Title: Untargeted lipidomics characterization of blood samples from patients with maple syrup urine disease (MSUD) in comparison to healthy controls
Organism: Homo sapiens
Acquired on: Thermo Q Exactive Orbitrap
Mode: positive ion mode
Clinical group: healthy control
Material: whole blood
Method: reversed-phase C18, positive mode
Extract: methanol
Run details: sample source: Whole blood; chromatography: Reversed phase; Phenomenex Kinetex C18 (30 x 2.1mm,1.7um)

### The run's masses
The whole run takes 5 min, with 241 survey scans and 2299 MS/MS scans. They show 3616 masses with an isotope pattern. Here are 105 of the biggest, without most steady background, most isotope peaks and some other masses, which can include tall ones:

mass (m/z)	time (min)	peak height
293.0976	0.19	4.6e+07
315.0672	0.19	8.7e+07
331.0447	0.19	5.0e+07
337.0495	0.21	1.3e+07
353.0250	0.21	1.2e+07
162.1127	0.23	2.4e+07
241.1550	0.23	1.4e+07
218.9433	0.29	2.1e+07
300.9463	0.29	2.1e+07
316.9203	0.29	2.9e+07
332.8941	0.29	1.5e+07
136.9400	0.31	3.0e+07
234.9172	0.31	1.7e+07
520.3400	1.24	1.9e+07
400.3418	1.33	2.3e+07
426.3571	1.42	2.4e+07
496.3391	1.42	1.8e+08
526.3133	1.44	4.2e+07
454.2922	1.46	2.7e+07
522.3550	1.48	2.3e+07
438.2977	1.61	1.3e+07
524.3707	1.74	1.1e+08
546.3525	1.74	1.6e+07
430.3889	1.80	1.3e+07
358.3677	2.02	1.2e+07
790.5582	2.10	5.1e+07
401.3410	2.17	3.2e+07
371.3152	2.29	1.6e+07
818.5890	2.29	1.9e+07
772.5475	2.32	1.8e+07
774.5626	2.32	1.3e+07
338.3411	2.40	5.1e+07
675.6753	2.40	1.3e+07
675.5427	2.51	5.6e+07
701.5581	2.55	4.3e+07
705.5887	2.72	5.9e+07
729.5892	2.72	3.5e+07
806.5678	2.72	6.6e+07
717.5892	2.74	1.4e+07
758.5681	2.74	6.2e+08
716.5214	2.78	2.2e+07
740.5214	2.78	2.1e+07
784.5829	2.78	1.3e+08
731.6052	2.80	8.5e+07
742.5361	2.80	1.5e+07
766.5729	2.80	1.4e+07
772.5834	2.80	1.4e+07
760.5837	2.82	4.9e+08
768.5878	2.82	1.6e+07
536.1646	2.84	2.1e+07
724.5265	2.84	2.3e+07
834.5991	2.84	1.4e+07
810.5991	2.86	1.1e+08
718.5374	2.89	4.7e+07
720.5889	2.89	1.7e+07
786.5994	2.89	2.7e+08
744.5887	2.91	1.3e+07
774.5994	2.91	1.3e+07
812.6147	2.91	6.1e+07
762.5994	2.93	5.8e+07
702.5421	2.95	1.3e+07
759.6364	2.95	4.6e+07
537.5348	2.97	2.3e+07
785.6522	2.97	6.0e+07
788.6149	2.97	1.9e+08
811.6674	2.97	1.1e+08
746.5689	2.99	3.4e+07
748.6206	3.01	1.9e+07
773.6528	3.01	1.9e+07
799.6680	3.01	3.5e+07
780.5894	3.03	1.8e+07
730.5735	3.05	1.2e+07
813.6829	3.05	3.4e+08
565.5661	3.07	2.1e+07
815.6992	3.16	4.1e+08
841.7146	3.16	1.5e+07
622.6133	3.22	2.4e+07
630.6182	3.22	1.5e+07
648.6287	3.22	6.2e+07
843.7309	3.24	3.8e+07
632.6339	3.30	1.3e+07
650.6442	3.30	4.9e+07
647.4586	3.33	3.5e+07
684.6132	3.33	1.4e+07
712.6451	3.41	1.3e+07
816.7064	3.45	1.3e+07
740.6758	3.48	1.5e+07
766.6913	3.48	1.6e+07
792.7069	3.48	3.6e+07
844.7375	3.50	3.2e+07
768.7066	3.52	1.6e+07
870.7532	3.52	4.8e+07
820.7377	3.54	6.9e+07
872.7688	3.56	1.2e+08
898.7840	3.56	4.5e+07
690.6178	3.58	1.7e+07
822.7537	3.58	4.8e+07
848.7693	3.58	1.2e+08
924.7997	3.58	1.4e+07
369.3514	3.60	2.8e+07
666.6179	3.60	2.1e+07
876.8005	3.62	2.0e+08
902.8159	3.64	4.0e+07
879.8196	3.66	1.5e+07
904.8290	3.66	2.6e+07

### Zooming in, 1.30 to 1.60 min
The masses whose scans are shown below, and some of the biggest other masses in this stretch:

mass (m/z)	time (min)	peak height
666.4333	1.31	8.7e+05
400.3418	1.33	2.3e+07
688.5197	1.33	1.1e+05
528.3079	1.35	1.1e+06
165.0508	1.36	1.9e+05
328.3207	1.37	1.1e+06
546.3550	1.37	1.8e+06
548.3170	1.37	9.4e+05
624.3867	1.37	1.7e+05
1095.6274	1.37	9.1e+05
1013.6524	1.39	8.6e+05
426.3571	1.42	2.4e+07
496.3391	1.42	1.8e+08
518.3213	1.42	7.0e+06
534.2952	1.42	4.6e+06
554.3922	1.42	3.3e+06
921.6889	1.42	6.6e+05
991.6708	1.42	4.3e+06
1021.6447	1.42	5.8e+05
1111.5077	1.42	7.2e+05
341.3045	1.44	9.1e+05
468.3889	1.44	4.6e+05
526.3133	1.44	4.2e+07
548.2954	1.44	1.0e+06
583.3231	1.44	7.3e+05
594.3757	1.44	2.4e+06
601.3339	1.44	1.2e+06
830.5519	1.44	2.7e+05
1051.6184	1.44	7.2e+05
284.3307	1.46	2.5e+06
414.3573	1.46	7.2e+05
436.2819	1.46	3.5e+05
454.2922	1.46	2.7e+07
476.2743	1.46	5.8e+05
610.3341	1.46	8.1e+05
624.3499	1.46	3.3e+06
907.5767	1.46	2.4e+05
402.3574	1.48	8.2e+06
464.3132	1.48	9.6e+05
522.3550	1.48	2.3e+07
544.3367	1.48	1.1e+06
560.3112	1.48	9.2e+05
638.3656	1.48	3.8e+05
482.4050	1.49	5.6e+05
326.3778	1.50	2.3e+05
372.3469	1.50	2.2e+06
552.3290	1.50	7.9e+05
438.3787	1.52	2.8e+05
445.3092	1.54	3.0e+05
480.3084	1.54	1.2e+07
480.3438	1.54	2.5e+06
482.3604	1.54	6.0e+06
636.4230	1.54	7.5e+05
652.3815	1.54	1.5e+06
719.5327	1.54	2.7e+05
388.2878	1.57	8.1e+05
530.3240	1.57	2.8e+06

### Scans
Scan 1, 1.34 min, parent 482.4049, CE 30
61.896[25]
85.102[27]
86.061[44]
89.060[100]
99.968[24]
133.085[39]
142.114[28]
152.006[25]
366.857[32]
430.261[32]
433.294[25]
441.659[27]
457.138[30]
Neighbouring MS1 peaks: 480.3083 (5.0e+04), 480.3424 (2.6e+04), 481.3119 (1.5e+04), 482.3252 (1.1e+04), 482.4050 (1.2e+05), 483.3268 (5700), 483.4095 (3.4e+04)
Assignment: Composition C25H56NO7+; not identified further. A better scan would help confirm this. Much of the strong signal is not assigned to this ion.

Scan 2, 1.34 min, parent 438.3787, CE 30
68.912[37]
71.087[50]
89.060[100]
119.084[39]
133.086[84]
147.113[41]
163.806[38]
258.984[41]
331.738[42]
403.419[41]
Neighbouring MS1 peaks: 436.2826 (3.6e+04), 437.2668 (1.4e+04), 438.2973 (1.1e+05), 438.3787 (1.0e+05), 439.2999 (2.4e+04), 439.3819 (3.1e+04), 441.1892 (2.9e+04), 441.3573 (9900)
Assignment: Composition C23H52NO6+; not identified further. A better scan would help confirm this. The spectrum may be mixed.

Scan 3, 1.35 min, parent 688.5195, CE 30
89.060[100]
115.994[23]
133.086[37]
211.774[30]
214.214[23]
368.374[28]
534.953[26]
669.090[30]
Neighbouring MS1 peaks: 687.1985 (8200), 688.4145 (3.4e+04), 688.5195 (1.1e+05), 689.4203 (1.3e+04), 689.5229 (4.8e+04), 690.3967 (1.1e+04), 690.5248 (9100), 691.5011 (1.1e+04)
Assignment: Tentative composition C34H74NO12+. Much of the strong signal is not assigned to this ion.

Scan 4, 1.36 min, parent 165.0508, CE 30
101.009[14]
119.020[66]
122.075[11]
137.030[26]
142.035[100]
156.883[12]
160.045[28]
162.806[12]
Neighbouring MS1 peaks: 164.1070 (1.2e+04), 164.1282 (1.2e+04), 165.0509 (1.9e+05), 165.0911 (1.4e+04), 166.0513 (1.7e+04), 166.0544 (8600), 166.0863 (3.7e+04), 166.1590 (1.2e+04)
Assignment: Probably not a sample metabolite as such: magnesium adduct ion, MgC6H9N2O2+. Confidence 0.76.

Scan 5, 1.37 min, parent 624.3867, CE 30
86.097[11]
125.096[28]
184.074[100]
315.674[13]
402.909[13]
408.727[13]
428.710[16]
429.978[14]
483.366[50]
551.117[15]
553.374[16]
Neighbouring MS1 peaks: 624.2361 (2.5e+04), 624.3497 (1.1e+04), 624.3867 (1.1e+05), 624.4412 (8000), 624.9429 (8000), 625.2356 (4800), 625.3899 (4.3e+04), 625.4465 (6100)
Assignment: Tentative composition C30H59NO10P+. A better scan would help confirm this. Confidence 0.70.
Assigned peaks:
- m/z 184.074 C5H15NO4P+
- m/z 125.096 C8H13O+
- m/z 86.097 C5H12N+

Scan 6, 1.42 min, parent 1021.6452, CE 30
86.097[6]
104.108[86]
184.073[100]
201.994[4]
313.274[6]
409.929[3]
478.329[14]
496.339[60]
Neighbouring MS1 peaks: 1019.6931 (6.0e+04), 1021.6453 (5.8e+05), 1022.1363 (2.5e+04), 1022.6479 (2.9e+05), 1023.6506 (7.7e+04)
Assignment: By mass alone: 104.108 C5H14NO+, 86.097 C5H12N+. Possible markers: 104.108 (choline). No confident formula. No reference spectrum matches.

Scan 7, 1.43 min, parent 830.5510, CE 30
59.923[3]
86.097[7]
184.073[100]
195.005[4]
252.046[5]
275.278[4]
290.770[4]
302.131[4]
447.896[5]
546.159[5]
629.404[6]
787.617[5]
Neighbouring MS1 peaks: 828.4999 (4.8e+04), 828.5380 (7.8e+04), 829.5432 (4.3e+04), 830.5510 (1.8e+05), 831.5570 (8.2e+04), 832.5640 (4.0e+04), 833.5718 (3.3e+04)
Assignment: Likely formula C44H80NO11P ([M+H]+, ion C44H81NO11P+). A better scan would help confirm this. Confidence 0.75.
Assigned peaks:
- m/z 629.404 C30H62O11P+
- m/z 184.073 C5H15NO4P+
- m/z 86.097 C5H12N+

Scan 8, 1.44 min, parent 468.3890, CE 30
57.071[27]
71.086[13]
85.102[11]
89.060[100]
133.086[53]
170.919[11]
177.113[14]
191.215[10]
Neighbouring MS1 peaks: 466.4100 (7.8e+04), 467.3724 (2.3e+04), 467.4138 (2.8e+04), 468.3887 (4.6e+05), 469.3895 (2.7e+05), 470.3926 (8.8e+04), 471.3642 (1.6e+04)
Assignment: [M+NH4]+ of C24H50O7; a weak lead is Hexaethylene glycol monododecyl ether, CCCCCCCCCCCCOCCOCCOCCOCCOCCOCCO or something close to it. Confidence 0.54. Class: Organooxygen compounds.
Assigned peaks:
- m/z 85.102 C6H13+
- m/z 71.086 C5H11+
- m/z 57.071 C4H9+

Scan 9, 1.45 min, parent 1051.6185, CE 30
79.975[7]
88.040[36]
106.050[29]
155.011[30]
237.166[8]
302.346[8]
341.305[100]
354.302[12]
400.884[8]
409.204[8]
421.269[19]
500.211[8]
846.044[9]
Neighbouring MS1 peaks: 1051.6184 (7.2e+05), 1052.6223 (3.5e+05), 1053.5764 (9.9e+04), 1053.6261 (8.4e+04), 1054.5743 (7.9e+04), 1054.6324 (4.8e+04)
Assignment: Composition C48H97N2O18P2+; not identified further. This ion alone may not settle the call. Confidence 0.96.
Assigned peaks:
- m/z 354.302 C21H40NO3+
- m/z 155.011 C3H8O5P+
- m/z 106.050 C3H8NO3+
- m/z 88.040 C3H6NO2+

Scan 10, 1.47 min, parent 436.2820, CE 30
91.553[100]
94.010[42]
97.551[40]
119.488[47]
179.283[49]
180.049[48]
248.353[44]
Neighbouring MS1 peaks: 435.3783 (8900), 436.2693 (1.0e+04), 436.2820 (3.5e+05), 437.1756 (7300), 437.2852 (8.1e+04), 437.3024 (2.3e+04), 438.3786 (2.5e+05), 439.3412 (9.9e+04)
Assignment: Composition C21H43NO6P+; not identified further. This ion alone may not settle the call. Much of the strong signal is not assigned to this ion.

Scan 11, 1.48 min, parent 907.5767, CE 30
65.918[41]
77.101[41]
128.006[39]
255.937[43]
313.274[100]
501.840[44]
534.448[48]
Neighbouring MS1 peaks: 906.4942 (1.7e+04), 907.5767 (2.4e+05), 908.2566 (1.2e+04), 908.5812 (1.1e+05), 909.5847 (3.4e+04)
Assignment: Tentatively the lipid LPE 16:0 (C21H44NO7P, [2M+H]+). This ion alone may not settle the call. Confidence 0.54.
Assigned peaks:
- m/z 313.274 C19H37O3+
- m/z 255.937 C3HN2O10P+•

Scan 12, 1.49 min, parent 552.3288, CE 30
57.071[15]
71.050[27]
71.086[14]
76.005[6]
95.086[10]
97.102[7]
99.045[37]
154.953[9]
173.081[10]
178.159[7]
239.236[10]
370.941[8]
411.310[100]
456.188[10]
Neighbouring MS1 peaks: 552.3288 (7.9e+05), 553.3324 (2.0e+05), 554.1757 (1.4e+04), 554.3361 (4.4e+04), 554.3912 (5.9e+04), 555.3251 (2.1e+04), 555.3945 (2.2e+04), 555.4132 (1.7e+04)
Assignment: Composition C26H51NO9P+; not identified further.

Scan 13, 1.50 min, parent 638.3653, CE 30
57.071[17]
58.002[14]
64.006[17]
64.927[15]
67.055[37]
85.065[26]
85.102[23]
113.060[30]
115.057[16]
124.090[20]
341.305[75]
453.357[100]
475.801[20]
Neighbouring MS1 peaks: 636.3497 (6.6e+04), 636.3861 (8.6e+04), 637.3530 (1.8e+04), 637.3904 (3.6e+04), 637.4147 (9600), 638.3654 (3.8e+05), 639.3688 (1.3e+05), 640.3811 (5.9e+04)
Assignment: By mass alone: 85.102 C6H13+, 85.065 C5H9O+, 67.055 C5H7+, 57.071 C4H9+. No confident formula. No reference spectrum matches.

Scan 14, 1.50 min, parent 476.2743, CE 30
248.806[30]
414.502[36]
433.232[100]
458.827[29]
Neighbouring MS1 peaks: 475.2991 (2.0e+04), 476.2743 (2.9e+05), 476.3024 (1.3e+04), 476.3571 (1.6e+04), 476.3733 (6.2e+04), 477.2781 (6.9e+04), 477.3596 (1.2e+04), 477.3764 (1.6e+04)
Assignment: Tentative composition C21H44NNaO7P+. A better scan would help confirm this.

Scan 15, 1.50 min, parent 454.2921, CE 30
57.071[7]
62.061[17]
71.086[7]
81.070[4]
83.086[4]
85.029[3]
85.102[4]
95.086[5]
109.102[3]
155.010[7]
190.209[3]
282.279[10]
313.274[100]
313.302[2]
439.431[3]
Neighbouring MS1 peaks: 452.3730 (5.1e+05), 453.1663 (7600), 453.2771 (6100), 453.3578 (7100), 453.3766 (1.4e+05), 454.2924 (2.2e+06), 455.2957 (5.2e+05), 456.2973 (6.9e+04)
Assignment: Elutes with scan 11, and the two masses fit one molecule, C21H44NO7P, as [2M+H]+ there and [M+H]+ here. LPE 16:0, C21H44NO7P, [M+H]+; lysophosphatidylethanolamine by its class-specific fragments.
Assigned peaks:
- m/z 155.010 C3H8O5P+
- m/z 95.086 C7H11+
- m/z 85.102 C6H13+
- m/z 71.086 C5H11+
- m/z 62.061 C2H8NO+
- m/z 57.071 C4H9+

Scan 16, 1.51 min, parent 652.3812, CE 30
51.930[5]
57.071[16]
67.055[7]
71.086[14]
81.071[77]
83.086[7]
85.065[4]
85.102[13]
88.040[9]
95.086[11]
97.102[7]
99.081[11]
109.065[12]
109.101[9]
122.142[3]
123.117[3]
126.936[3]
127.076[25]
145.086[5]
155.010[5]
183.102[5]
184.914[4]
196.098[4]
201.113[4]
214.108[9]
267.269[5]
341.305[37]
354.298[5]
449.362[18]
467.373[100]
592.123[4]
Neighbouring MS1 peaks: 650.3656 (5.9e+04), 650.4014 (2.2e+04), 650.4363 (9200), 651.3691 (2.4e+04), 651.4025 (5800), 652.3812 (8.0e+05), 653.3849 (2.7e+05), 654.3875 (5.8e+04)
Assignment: Composition C31H59NO11P+; not identified further. Confidence 0.94. Class: Glycerophospholipids.
Assigned peaks:
- m/z 267.269 C18H35O+
- m/z 214.108 C10H16NO4+
- m/z 196.098 C10H14NO3+
- m/z 183.102 C10H15O3+
- m/z 127.076 C7H11O2+
- m/z 109.101 C8H13+
- m/z 109.065 C7H9O+
- m/z 99.081 C6H11O+
- m/z 97.102 C7H13+
- m/z 95.086 C7H11+
- m/z 88.040 C3H6NO2+
- m/z 85.102 C6H13+
- m/z 83.086 C6H11+
- m/z 81.071 C6H9+
- m/z 71.086 C5H11+
- m/z 67.055 C5H7+
- m/z 57.071 C4H9+

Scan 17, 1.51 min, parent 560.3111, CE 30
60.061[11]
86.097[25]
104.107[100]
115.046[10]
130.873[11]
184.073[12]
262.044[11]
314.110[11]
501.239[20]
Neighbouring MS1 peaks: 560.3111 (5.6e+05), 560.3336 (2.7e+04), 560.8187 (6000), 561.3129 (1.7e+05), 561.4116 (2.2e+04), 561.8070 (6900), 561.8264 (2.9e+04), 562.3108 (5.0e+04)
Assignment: Likely the lipid LPC 18:1 (C26H52NO7P, [M+K]+). Confidence 0.86.
Assigned peaks:
- m/z 501.239 C23H43KO7P+ loss of C3H9N
- m/z 184.073 C5H15NO4P+
- m/z 104.107 C5H14NO+
- m/z 86.097 C5H12N+

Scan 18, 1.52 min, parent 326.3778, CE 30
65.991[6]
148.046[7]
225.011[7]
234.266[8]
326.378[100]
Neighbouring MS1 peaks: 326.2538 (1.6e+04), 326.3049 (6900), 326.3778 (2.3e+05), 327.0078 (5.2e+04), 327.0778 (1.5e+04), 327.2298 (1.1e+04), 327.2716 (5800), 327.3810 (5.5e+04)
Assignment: Tentative composition C22H48N+.

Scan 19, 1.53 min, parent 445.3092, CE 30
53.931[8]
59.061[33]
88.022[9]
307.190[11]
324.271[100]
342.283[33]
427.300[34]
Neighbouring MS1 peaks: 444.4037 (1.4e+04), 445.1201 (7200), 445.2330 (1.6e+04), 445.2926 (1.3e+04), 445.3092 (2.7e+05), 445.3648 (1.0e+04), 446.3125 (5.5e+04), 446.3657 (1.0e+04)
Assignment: Formula candidates: C23H45N2O4S+ 0.61. Top candidate: [M+H]+ of C23H44N2O4S. If C23H45N2O4S+: peaks explained: 427.300 C23H43N2O3S+, 342.283 C20H40NOS+, 88.022 C3H6NS+, 59.061 C2H7N2+. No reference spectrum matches.

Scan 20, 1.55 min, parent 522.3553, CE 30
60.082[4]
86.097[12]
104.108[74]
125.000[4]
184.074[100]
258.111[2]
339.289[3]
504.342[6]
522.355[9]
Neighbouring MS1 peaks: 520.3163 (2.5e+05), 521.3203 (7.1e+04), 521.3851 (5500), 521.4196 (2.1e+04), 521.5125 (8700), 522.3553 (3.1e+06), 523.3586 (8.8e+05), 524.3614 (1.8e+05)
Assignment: Elutes with scan 17, and together they fit one molecule, C26H52NO7P, as [M+K]+ there and [M+H]+ here. [M+H]+ of LPC 18:1, C26H52NO7P (rule-based lipid annotation).
Assigned peaks:
- m/z 522.355 C26H53NO7P+ (precursor)
- m/z 184.074 C5H15NO4P+
- m/z 125.000 C2H6O4P+
- m/z 104.108 C5H14NO+
- m/z 86.097 C5H12N+

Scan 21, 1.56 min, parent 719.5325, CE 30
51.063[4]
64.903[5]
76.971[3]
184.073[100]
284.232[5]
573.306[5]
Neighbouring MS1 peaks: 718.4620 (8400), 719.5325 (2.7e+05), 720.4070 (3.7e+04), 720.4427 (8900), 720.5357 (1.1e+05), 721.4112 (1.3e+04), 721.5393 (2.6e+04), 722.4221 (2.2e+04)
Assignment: Likely the lipid PC 30:2 (C38H72NO8P, [M+NH4]+). Confidence 0.80.
Assigned peaks:
- m/z 184.073 C5H15NO4P+

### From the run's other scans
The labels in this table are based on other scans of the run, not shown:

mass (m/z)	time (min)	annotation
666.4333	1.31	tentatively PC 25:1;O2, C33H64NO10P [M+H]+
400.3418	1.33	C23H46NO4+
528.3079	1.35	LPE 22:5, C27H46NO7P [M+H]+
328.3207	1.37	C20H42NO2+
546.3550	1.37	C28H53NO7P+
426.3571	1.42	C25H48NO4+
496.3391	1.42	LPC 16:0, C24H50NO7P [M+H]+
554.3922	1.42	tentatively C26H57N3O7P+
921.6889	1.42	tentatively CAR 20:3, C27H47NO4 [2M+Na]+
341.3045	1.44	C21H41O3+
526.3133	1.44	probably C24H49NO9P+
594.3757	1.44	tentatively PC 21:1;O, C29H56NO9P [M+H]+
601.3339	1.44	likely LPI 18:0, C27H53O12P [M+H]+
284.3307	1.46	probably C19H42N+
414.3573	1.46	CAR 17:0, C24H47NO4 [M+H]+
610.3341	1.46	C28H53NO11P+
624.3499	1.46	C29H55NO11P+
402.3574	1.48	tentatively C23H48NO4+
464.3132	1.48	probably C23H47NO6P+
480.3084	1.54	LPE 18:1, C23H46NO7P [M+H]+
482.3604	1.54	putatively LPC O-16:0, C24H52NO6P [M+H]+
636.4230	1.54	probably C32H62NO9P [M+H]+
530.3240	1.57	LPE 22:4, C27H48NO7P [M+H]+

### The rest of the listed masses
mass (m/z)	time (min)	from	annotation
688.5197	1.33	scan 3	tentatively C34H74NO12+ (the spectrum may be mixed)
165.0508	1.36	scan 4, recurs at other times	probably a magnesium adduct ion (perhaps background, or a peak's tail)
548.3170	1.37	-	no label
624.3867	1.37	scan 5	tentatively C30H59NO10P+
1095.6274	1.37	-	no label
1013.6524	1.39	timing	probably [2M+Na]+ of the molecule that gives 496.3391 (LPC 16:0)
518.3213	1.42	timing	probably [M+Na]+ of the molecule that gives 496.3391 (LPC 16:0)
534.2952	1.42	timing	probably [M+K]+ of the molecule that gives 496.3391 (LPC 16:0)
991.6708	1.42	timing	probably [2M+H]+ of the molecule that gives 496.3391 (LPC 16:0)
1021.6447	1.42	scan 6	no label
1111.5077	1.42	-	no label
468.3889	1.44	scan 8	tentatively Hexaethylene glycol monododecyl ether or an isomer, C24H50O7 [M+NH4]+, usually a lab contaminant
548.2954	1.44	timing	probably [M+Na]+ of the molecule that gives 526.3133 (C24H48NO9P)
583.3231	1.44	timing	probably [M+H-H2O]+ of the molecule that gives 601.3339 (likely LPI 18:0)
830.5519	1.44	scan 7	probably C44H80NO11P [M+H]+
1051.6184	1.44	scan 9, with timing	probably [2M+H]+ of the molecule that gives 526.3133 (C24H48NO9P)
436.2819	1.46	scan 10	probably C21H43NO6P+ (the spectrum may be mixed)
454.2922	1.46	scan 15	LPE 16:0, C21H44NO7P [M+H]+
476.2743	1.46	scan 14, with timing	probably [M+Na]+ of the molecule that gives 454.2922 (LPE 16:0)
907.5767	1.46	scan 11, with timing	probably [2M+H]+ of the molecule that gives 454.2922 (LPE 16:0)
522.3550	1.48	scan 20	LPC 18:1, C26H52NO7P [M+H]+
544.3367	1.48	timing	probably [M+Na]+ of the molecule that gives 522.3550 (LPC 18:1)
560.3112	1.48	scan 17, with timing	probably [M+K]+ of the molecule that gives 522.3550 (LPC 18:1)
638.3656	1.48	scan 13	no label
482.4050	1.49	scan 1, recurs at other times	probably C25H56NO7+ (the spectrum may be mixed) (perhaps background, or a peak's tail)
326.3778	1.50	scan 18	tentatively C22H48N+
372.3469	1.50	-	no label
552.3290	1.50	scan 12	probably C26H51NO9P+
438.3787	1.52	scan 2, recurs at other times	probably C23H52NO6+ (the spectrum may be mixed) (perhaps background, or a peak's tail)
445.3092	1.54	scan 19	no label
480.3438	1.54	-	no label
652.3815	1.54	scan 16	C31H59NO11P+
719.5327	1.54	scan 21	likely PC 30:2, C38H72NO8P [M+NH4]+
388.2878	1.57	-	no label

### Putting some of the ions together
- At 1.42 min, 5 masses probably come from one molecule, LPC 16:0 (C24H50NO7P): 496.3391 [M+H]+, 518.3213 [M+Na]+, 534.2952 [M+K]+, 991.6708 [2M+H]+ and 1013.6524 [2M+Na]+.
- At 1.44 min, 2 masses probably come from one molecule, likely LPI 18:0 (C27H53O12P): 601.3339 [M+H]+ and 583.3231 [M+H-H2O]+.
- At 1.44 min, 3 masses probably come from one molecule, C24H48NO9P: 526.3133 [M+H]+, 548.2954 [M+Na]+ and 1051.6184 [2M+H]+.
- At 1.46 min, 3 masses probably come from one molecule, LPE 16:0 (C21H44NO7P): 454.2922 [M+H]+, 476.2743 [M+Na]+ and 907.5767 [2M+H]+.
- At 1.48 min, 3 masses probably come from one molecule, LPC 18:1 (C26H52NO7P): 522.3550 [M+H]+, 544.3367 [M+Na]+ and 560.3112 [M+K]+.